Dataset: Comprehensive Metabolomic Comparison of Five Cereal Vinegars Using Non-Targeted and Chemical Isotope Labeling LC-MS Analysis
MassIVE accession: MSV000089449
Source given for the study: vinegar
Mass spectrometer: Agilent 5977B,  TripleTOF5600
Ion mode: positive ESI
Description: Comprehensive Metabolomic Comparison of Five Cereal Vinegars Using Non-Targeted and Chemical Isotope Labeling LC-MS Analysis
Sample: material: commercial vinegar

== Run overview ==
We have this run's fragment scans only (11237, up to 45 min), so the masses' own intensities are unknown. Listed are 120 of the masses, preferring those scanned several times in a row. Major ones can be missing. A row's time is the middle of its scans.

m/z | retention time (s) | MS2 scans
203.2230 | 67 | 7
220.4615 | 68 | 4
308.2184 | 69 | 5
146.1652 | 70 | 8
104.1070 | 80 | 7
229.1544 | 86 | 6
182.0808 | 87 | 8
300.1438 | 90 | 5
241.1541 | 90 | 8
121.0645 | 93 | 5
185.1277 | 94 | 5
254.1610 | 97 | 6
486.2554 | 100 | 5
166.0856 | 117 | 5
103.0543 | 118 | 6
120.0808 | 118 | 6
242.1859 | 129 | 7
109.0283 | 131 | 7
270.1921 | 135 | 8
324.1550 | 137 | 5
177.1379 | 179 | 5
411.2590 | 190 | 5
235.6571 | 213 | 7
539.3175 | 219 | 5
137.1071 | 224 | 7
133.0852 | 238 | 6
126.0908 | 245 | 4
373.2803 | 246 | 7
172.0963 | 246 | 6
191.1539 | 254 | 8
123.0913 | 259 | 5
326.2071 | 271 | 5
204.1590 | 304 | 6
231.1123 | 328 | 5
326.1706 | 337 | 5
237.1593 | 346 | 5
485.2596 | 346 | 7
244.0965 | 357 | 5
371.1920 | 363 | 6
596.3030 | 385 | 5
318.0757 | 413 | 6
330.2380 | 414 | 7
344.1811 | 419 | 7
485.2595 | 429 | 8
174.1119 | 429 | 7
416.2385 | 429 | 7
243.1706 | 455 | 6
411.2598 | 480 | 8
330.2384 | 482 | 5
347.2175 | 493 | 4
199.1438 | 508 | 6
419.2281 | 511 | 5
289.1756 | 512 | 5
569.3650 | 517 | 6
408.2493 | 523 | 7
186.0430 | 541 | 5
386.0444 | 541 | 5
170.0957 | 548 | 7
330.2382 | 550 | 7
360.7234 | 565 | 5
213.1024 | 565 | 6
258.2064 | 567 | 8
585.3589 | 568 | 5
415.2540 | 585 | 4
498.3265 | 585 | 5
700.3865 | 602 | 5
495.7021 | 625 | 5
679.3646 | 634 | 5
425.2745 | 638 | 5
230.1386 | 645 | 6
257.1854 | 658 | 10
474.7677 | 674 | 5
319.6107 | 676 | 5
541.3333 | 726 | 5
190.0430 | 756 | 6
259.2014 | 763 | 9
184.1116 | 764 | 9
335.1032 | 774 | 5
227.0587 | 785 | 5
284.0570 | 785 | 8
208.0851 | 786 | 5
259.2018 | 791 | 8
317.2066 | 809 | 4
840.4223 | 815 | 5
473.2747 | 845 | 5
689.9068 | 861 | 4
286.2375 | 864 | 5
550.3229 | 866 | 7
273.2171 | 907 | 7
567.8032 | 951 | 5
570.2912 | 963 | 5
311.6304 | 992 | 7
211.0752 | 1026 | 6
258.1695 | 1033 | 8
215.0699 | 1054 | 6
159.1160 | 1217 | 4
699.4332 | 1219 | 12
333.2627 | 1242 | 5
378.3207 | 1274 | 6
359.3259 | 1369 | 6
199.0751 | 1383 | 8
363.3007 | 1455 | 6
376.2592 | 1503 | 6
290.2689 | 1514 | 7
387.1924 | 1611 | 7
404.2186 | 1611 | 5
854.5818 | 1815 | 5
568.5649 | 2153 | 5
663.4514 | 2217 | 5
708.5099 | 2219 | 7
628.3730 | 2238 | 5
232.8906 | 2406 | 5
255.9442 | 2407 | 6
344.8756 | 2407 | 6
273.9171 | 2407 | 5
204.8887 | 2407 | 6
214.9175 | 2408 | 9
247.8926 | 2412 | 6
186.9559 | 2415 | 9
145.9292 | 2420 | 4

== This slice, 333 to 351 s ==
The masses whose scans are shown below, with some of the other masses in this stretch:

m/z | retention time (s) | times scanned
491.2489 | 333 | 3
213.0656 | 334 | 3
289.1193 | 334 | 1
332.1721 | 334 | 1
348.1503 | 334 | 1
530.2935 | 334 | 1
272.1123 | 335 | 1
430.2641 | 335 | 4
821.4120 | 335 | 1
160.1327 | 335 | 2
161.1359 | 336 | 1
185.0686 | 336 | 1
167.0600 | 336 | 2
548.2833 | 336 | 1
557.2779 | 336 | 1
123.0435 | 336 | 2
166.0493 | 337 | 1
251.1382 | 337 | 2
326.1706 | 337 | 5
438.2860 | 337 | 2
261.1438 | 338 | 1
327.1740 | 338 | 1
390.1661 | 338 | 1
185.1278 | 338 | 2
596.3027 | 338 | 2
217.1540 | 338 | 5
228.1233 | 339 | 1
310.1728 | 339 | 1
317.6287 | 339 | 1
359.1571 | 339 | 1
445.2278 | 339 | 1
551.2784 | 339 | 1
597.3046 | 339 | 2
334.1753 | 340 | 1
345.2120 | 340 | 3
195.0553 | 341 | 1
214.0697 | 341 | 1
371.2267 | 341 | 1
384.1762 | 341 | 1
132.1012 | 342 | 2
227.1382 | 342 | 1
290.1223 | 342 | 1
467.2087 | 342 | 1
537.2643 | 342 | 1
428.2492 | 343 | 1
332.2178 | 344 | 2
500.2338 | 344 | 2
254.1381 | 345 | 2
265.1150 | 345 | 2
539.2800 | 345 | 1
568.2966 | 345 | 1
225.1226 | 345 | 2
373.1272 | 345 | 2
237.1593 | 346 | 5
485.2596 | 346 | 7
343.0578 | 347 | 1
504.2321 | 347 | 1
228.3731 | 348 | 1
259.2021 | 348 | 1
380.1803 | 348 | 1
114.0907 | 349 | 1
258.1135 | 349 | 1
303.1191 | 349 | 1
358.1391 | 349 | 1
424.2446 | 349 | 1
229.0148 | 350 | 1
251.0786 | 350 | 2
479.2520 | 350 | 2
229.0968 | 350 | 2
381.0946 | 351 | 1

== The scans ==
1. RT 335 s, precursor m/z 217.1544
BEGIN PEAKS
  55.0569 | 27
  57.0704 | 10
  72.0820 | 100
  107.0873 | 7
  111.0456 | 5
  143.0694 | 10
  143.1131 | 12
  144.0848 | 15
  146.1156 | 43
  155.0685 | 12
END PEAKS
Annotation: Best ion formula, uncertain: C10H21N2O3+. This spectrum alone may not be enough to confirm it.

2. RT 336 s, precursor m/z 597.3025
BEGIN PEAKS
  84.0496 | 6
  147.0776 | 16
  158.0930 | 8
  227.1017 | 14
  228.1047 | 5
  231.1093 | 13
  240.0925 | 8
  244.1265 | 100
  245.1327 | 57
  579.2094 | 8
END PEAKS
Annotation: Best ion formula, uncertain: C26H42N7O9+. The selected precursor is its M+1 isotope peak.

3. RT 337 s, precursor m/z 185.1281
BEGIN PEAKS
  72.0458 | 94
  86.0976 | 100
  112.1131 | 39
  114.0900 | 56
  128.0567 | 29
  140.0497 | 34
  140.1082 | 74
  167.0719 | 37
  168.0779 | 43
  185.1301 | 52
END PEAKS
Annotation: Ion C9H17N2O2+, likely [M+H]+ of C9H16N2O2; structure open.

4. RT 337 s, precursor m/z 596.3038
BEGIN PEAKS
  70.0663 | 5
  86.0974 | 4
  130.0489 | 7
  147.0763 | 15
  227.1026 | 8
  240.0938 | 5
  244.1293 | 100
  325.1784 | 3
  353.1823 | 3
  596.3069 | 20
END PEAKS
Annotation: Ion C26H42N7O9+, likely [M+H]+ of C26H41N7O9; structure open. Likely class: Polypeptides.
Fragment ions: 70.0663 C4H8N+; 147.0763 C5H11N2O3+; 227.1026 C10H15N2O4+; 240.0938 C5H14N5O6+; 596.3069 precursor

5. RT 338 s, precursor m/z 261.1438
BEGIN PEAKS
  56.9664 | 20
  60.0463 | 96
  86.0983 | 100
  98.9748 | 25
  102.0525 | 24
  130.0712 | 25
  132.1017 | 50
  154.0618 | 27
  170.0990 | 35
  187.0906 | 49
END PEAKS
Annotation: Ion C11H21N2O5+, likely [M+H]+ of C11H20N2O5; structure open. Much of the strong signal is not assigned to this ion.

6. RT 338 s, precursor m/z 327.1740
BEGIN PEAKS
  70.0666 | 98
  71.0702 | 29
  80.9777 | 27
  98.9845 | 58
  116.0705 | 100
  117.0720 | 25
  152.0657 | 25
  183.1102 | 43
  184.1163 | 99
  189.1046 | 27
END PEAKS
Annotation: Best ion formula, uncertain: C15H24N3O5+. The selected precursor is its M+1 isotope peak.

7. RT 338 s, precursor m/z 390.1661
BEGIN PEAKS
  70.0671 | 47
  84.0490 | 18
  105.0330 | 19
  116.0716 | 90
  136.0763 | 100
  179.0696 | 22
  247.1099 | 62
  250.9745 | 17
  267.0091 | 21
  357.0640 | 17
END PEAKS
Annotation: [M+H]+ of C19H23N3O6; a weak lead is O=C1CCC(C(=O)NC(Cc2ccc(O)cc2)C(=O)N2CCCC2C(=O)O)N1 or something close to it.
Candidates, with the chance of each: O=C1CCC(C(=O)NC(Cc2ccc(O)cc2)C(=O)N2CCCC2C(=O)O)N1 as [M+H]+ (37%); Glu-Tyr-Pro, NC(CCC(=O)O)C(=O)NC(Cc1ccc(O)cc1)C(=O)N1CCCC1C(=O)O as [M+H-H2O]+ (22%); not listed (41%)
Fragment ions: 105.0330 C7H5O+; 116.0716 C5H10NO2+; 136.0763 C8H10NO+; 247.1099 C13H15N2O3+

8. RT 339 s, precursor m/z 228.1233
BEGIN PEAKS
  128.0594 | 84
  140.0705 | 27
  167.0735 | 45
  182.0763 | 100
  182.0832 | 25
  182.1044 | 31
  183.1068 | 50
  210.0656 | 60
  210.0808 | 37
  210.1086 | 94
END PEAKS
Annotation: Precursor loses C2H6O to 182.0832. No formula scored well. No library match.

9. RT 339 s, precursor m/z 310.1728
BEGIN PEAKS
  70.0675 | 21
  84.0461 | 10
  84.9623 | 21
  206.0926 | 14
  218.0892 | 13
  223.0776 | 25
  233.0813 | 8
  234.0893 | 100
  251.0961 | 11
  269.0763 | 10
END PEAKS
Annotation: Composition C13H25N3NaO4+; not identified further. Another ion of the same compound would help confirm this. Much of the strong signal is not assigned to this ion.

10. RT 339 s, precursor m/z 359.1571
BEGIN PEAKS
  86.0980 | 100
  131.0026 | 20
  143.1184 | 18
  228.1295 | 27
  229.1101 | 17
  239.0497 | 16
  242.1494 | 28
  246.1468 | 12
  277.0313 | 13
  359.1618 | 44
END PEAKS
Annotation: No formula scored well. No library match.

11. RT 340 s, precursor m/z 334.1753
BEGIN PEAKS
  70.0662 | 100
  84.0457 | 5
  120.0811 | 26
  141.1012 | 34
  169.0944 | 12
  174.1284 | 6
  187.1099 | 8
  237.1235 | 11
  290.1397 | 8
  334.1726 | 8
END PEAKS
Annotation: [M+H]+ of C17H23N3O4; a weak lead is Pro-Ala-Phe, CC(NC(=O)C1CCCN1)C(=O)NC(Cc1ccccc1)C(=O)O or something close to it. Likely class: Polypeptides.
Fragment ions: 70.0662 C4H8N+; 120.0811 C8H10N+; 174.1284 C12H16N+; 237.1235 C12H17N2O3+; 290.1397 C16H20NO4+

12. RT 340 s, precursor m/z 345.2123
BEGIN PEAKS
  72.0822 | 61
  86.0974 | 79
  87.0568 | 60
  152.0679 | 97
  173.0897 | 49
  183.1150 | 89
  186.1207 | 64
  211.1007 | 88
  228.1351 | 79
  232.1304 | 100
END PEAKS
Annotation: Best ion formula, uncertain: C15H29N4O5+.
Candidates for C15H28N4O5 [M+H]+, with the chance of each: Val-Asn-Ile, CCC(C)C(NC(=O)C(CC(N)=O)NC(=O)C(N)C(C)C)C(=O)O (14%); Ile-Asn-Val, CCC(C)C(N)C(=O)NC(CC(N)=O)C(=O)NC(C(=O)O)C(C)C (7%); Leu-Asn-Val, CC(C)CC(N)C(=O)NC(CC(N)=O)C(=O)NC(C(=O)O)C(C)C (5%); not listed (74%)
Fragment ions: 86.0974 C5H12N+; 211.1007 C14H13NO+•; 228.1351 C10H18N3O3+; 232.1304 C9H18N3O4+

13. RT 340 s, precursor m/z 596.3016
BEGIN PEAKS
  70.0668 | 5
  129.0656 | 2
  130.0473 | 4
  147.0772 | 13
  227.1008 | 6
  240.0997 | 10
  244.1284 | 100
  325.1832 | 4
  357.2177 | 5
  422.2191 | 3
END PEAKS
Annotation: Ion C26H42N7O9+, likely [M+H]+ of C26H41N7O9; structure open. Likely class: Polypeptides.
Fragment ions: 147.0772 C5H11N2O3+; 325.1832 C10H25N6O6+; 357.2177 C21H29N2O3+

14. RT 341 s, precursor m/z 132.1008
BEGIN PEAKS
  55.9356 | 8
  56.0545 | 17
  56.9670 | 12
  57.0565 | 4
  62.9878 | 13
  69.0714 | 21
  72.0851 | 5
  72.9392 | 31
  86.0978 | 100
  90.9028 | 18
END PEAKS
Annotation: Composition C6H14NO2+; not identified further. Possibly formed in the source. Much of the strong signal is not assigned to this ion.

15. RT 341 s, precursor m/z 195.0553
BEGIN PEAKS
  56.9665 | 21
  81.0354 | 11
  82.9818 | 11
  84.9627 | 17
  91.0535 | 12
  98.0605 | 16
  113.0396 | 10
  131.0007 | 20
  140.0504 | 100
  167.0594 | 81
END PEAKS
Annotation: Best ion formula, uncertain: C12H7N2O+.

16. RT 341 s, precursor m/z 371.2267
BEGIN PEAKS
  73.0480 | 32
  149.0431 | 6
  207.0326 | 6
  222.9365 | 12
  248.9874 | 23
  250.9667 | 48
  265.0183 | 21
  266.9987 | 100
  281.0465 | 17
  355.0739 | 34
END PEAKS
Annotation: Reads as siloxane background ion.

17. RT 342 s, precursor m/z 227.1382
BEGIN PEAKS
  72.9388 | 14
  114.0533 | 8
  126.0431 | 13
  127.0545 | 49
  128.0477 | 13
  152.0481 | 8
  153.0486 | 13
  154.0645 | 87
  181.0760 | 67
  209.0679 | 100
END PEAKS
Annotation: Best ion formula, uncertain: C11H19N2O3+. This spectrum alone may not be enough to confirm it. Much of the strong signal is not assigned to this ion.

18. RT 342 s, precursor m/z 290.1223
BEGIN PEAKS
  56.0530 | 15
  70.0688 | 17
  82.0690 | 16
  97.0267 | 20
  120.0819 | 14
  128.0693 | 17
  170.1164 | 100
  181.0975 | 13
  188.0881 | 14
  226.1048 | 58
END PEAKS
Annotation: Precursor loses C6H10O5 to 128.0693. Small ions: 120.0819 C8H10N+. No formula scored well. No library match.

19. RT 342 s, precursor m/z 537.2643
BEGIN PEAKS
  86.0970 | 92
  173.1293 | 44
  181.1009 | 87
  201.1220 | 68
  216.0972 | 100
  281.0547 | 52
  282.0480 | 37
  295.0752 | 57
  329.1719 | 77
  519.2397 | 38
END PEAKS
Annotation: Small ions: 86.0970 C5H12N+. No formula scored well. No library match.

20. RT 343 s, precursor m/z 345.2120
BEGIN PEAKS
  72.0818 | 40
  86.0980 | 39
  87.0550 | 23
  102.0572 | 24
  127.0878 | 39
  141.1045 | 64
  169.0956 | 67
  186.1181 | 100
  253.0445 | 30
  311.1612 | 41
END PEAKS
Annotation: Composition C15H29N4O5+; not identified further. A better scan would help confirm this. Much of the strong signal is not assigned to this ion.

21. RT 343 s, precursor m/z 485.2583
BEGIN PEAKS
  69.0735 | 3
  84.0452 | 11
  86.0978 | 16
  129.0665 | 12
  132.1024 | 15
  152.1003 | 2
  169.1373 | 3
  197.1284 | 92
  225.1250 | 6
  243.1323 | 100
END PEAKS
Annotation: Best ion formula, uncertain: C22H37N4O8+. Likely class: Carboxylic acids and derivatives.
Fragment ions: 84.0452 C4H6NO+; 129.0665 C5H9N2O2+; 132.1024 C6H14NO2+; 197.1284 C10H17N2O2+; 225.1250 C11H17N2O3+

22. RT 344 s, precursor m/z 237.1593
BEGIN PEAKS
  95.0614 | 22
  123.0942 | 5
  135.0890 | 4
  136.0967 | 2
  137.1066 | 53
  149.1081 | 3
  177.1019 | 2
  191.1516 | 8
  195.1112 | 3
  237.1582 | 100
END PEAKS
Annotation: Formula candidates: C13H21N2O2+ 0.84. If right, neutral C13H20N2O2, [M+H]+. Under C13H21N2O2+: assigned product ions: 177.1019 C10H13N2O+, 149.1081 C9H13N2+, 137.1066 C8H13N2+, 95.0614 C5H7N2+. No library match.

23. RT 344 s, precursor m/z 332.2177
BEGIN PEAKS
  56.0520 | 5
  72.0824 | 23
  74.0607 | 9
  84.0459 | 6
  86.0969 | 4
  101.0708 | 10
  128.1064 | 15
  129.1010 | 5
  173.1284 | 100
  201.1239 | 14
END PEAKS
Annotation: Ion C15H30N3O5+, likely [M+H]+ of C15H29N3O5; structure open.
Candidates for C15H29N3O5 [M+H]+, with the chance of each: Thr-Val-Leu, CC(C)CC(NC(=O)C(NC(=O)C(N)C(C)O)C(C)C)C(=O)O (20%); Thr-Val-Ile, CCC(C)C(NC(=O)C(NC(=O)C(N)C(C)O)C(C)C)C(=O)O (14%); not listed (66%)
Fragment ions: 74.0607 C3H8NO+; 101.0708 C4H9N2O+; 128.1064 C7H14NO+; 173.1284 C8H17N2O2+; 201.1239 C9H17N2O3+

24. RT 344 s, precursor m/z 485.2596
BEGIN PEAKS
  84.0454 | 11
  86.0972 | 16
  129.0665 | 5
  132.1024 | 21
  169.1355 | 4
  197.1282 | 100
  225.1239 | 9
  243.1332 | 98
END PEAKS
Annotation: Best ion formula, uncertain: C22H37N4O8+. Likely class: Carboxylic acids and derivatives.
Fragment ions: 84.0454 C4H6NO+; 86.0972 C5H12N+; 129.0665 C5H9N2O2+; 132.1024 C6H14NO2+; 197.1282 C10H17N2O2+; 225.1239 C11H17N2O3+; 243.1332 C11H19N2O4+

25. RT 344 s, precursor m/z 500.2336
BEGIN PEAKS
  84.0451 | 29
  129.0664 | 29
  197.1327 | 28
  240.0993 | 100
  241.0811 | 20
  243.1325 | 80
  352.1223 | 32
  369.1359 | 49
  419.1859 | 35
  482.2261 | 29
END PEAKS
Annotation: Best ion formula, uncertain: C21H34N5O9+.
Fragment ions: 84.0451 C4H6NO+; 129.0664 C5H9N2O2+; 197.1327 C15H17+; 240.0993 C10H14N3O4+; 243.1325 C9H17N5O3+•; 352.1223 C11H20N4O9+•; 482.2261 C21H32N5O8+

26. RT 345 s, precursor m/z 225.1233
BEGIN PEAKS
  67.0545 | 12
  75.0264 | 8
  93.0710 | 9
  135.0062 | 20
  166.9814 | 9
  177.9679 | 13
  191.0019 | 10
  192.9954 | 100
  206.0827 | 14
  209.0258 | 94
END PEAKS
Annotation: Composition C11H17N2O3+; not identified further. Another ion of the same compound would help confirm this. Much of the strong signal is not assigned to this ion.

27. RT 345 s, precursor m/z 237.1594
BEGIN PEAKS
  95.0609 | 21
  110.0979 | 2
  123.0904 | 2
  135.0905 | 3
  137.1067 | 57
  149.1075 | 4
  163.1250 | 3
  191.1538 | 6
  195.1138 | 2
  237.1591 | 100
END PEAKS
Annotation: Best ion formula, uncertain: C13H21N2O2+.
Candidates for C13H20N2O2 [M+H]+, with the chance of each: CCCC(C(=O)O)n1c(C)nc2c1CCCC2 (6%); Cc1nc2c(n1C(C(=O)O)C(C)C)CCCC2 (4%); not listed (90%)
Fragment ions: 95.0609 C5H7N2+; 137.1067 C8H13N2+; 149.1075 C9H13N2+; 191.1538 C12H19N2+; 237.1591 precursor

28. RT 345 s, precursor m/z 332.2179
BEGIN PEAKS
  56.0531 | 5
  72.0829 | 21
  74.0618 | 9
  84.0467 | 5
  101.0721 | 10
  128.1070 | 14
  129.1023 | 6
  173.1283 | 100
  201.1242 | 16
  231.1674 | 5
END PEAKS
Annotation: Best ion formula, uncertain: C15H30N3O5+. A better scan would help confirm this.
Candidates for C15H29N3O5 [M+H]+, with the chance of each: Thr-Ile-Val, CCC(C)C(NC(=O)C(N)C(C)O)C(=O)NC(C(=O)O)C(C)C (10%); Thr-Leu-Val, CC(C)CC(NC(=O)C(N)C(C)O)C(=O)NC(C(=O)O)C(C)C (6%); Leu-Thr-Val, CC(C)CC(N)C(=O)NC(C(=O)NC(C(=O)O)C(C)C)C(C)O (4%); not listed (80%)
Fragment ions: 101.0721 C4H9N2O+; 128.1070 C7H14NO+; 129.1023 C6H13N2O+; 173.1283 C8H17N2O2+; 201.1242 C9H17N2O3+

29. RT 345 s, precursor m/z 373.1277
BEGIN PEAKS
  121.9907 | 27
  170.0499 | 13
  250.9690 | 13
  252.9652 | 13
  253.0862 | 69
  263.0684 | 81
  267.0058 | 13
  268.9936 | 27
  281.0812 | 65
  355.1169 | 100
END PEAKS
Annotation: Ion C20H21O7+, likely [M+H]+ of C20H20O7; structure open.
Fragment ions: 253.0862 C16H13O3+; 281.0812 C17H13O4+; 355.1169 C20H19O6+

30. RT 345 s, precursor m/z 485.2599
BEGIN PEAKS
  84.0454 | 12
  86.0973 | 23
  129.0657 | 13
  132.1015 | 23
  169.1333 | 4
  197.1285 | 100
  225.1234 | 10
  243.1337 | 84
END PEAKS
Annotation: Best ion formula, uncertain: C22H37N4O8+. Likely class: Carboxylic acids and derivatives.
Fragment ions: 84.0454 C4H6NO+; 86.0973 C5H12N+; 129.0657 C5H9N2O2+; 132.1015 C6H14NO2+; 197.1285 C10H17N2O2+; 225.1234 C11H17N2O3+; 243.1337 C11H19N2O4+

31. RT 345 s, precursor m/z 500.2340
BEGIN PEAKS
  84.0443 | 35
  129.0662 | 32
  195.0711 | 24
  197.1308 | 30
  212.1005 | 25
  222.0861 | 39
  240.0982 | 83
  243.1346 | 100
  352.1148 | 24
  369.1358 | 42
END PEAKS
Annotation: Best ion formula, uncertain: C21H34N5O9+.
Fragment ions: 84.0443 C4H6NO+; 129.0662 C5H9N2O2+; 240.0982 C10H14N3O4+; 243.1346 C11H19N2O4+; 352.1148 C15H18N3O7+

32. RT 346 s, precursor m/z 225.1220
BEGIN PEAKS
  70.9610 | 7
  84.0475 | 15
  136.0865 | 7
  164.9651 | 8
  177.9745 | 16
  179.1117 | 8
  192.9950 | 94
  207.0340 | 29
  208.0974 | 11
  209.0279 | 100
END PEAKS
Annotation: Best ion formula, uncertain: C11H17N2O3+. Another ion of the same compound would help confirm this. Much of the strong signal is not assigned to this ion.

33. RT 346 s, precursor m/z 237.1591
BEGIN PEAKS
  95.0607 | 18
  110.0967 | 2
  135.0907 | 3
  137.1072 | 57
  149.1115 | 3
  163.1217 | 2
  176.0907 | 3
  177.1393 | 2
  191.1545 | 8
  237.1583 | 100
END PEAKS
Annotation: Best ion formula, uncertain: C13H21N2O2+.
Candidates for C13H20N2O2 [M+H]+, with the chance of each: CCCC(C(=O)O)n1c(C)nc2c1CCCC2 (6%); Cc1nc2c(n1C(C(=O)O)C(C)C)CCCC2 (4%); not listed (90%)
Fragment ions: 95.0607 C5H7N2+; 137.1072 C8H13N2+; 191.1545 C12H19N2+; 237.1583 precursor

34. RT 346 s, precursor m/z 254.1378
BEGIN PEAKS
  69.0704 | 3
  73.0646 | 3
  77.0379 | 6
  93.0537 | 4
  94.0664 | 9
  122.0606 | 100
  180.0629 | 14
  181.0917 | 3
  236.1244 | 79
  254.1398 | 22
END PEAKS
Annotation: Small ions: 122.0606 C7H8NO+. No formula scored well. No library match.

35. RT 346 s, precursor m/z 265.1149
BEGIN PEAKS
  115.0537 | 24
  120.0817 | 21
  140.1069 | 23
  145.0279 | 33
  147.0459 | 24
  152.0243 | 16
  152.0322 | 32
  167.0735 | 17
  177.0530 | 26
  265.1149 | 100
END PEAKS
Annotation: Small ions: 120.0817 C8H10N+. No formula scored well. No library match.

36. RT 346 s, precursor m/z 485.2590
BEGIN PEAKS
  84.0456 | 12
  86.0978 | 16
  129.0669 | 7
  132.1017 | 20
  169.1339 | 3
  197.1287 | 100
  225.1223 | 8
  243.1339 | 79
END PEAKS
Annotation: Best ion formula, uncertain: C22H37N4O8+. Likely class: Carboxylic acids and derivatives.
Fragment ions: 84.0456 C4H6NO+; 129.0669 C5H9N2O2+; 132.1017 C6H14NO2+; 197.1287 C10H17N2O2+; 225.1223 C11H17N2O3+; 243.1339 C11H19N2O4+

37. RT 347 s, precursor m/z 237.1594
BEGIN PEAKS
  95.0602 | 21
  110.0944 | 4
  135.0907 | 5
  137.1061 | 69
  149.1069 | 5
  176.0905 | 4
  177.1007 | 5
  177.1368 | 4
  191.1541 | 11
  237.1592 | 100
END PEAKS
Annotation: Composition C13H21N2O2+; not identified further. A better scan would help confirm this.

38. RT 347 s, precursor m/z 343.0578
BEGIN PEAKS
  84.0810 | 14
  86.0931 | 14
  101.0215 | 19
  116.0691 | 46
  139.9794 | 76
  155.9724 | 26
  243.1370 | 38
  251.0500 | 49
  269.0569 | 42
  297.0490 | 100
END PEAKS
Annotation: Precursor loses C8H13NO5 to 139.9794. Small ions: 84.0810 C5H10N+. No formula scored well. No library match.

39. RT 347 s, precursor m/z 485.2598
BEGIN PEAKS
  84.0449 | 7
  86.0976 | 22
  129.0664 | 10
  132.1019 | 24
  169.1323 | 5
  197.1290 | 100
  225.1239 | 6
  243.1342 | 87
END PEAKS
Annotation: Best ion formula, uncertain: C22H37N4O8+. Likely class: Carboxylic acids and derivatives.
Fragment ions: 84.0449 C4H6NO+; 86.0976 C5H12N+; 129.0664 C5H9N2O2+; 132.1019 C6H14NO2+; 197.1290 C10H17N2O2+; 225.1239 C11H17N2O3+; 243.1342 C11H19N2O4+

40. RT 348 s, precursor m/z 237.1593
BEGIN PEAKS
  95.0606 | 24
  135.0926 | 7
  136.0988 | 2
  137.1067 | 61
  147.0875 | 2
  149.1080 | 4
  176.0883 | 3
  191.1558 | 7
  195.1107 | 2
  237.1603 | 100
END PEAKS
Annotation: Best ion formula, uncertain: C13H21N2O2+.
Candidates for C13H20N2O2 [M+H]+, with the chance of each: CCCC(C(=O)O)n1c(C)nc2c1CCCC2 (6%); Cc1nc2c(n1C(C(=O)O)C(C)C)CCCC2 (4%); not listed (90%)
Fragment ions: 95.0606 C5H7N2+; 135.0926 C8H11N2+; 137.1067 C8H13N2+; 149.1080 C9H13N2+; 191.1558 C12H19N2+; 237.1603 precursor

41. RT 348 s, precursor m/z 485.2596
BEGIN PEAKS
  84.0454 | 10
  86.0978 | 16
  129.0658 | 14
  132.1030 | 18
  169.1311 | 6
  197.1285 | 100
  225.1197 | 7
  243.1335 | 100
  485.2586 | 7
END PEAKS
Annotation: Best ion formula, uncertain: C22H37N4O8+. Likely class: Carboxylic acids and derivatives.
Fragment ions: 84.0454 C4H6NO+; 129.0658 C5H9N2O2+; 132.1030 C6H14NO2+; 197.1285 C10H17N2O2+; 225.1197 C6H17N4O5+; 243.1335 C11H19N2O4+; 485.2586 precursor

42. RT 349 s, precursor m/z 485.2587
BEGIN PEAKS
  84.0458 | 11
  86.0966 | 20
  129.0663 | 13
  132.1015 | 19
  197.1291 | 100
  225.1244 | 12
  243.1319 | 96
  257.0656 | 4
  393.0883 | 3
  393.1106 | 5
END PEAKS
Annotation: Best ion formula, uncertain: C22H37N4O8+. Likely class: Carboxylic acids and derivatives.
Fragment ions: 86.0966 C5H12N+; 129.0663 C5H9N2O2+; 132.1015 C6H14NO2+; 197.1291 C10H17N2O2+; 225.1244 C11H17N2O3+; 243.1319 C6H19N4O6+

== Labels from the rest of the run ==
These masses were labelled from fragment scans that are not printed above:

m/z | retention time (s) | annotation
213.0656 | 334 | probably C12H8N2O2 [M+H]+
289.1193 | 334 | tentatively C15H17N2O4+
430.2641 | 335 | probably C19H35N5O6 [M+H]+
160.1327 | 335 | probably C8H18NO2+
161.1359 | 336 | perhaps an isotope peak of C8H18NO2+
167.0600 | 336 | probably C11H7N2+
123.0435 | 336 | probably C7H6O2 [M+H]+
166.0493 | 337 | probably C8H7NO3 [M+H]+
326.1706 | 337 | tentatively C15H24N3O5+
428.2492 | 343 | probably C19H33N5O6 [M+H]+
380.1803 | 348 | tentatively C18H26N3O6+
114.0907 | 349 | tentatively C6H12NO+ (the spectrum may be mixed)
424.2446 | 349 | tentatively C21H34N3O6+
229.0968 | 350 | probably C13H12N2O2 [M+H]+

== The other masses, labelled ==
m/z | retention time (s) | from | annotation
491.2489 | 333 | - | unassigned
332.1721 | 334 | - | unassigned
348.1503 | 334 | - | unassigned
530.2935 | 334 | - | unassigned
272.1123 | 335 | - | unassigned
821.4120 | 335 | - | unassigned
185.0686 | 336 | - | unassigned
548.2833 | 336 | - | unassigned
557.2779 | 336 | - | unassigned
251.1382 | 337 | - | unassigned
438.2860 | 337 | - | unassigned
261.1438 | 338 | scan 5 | probably C11H20N2O5 [M+H]+ (the spectrum may be mixed)
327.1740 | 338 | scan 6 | perhaps an isotope peak of C15H24N3O5+
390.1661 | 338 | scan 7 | tentatively O=C1CCC(C(=O)NC(Cc2ccc(O)cc2)C(=O)N2CCCC2C(=O)O)N1 or an isomer, C19H23N3O6 [M+H]+
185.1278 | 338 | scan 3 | probably C9H16N2O2 [M+H]+
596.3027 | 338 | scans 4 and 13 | probably C26H41N7O9 [M+H]+
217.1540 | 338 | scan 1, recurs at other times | tentatively C10H21N2O3+ (perhaps background, or a peak's tail)
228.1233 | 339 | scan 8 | unassigned
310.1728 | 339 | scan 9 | probably C13H25N3NaO4+ (the spectrum may be mixed)
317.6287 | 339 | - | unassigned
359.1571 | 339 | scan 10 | unassigned
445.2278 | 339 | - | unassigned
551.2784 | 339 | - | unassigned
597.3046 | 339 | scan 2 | perhaps an isotope peak of C26H42N7O9+
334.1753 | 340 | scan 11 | tentatively Pro-Ala-Phe or an isomer, C17H23N3O4 [M+H]+
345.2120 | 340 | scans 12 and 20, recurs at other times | tentatively C15H29N4O5+ (perhaps background, or a peak's tail)
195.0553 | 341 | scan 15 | tentatively C12H7N2O+
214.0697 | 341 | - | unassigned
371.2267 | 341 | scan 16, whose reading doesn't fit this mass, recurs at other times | unassigned (perhaps background, or a peak's tail)
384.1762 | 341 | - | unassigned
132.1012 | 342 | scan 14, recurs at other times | probably C6H14NO2+ (the spectrum may be mixed) (perhaps background, or a peak's tail)
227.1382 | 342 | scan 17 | tentatively C11H19N2O3+ (the spectrum may be mixed)
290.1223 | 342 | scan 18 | unassigned
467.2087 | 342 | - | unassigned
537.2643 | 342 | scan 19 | unassigned
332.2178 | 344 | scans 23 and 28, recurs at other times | probably C15H29N3O5 [M+H]+ (perhaps background, or a peak's tail)
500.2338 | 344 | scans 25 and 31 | tentatively C21H34N5O9+
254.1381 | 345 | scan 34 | unassigned
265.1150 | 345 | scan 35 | unassigned
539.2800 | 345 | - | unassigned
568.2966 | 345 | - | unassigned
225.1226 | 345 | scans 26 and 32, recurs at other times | probably C11H17N2O3+ (the spectrum may be mixed) (perhaps background, or a peak's tail)
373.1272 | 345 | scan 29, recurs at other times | probably C20H20O7 [M+H]+ (perhaps background, or a peak's tail)
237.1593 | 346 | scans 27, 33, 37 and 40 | tentatively C13H21N2O2+
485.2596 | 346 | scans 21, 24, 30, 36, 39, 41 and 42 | tentatively C22H37N4O8+
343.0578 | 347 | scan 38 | unassigned
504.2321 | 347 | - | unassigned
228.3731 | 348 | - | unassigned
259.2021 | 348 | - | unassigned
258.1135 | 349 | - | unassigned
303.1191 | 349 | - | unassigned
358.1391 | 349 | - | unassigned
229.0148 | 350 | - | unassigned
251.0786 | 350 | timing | probably [M+Na]+ of the molecule that gives 229.0968 (C13H12N2O2)
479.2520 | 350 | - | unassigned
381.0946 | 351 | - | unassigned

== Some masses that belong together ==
- At 350 s, 2 masses probably come from one molecule, C13H12N2O2: 229.0968 [M+H]+ and 251.0786 [M+Na]+.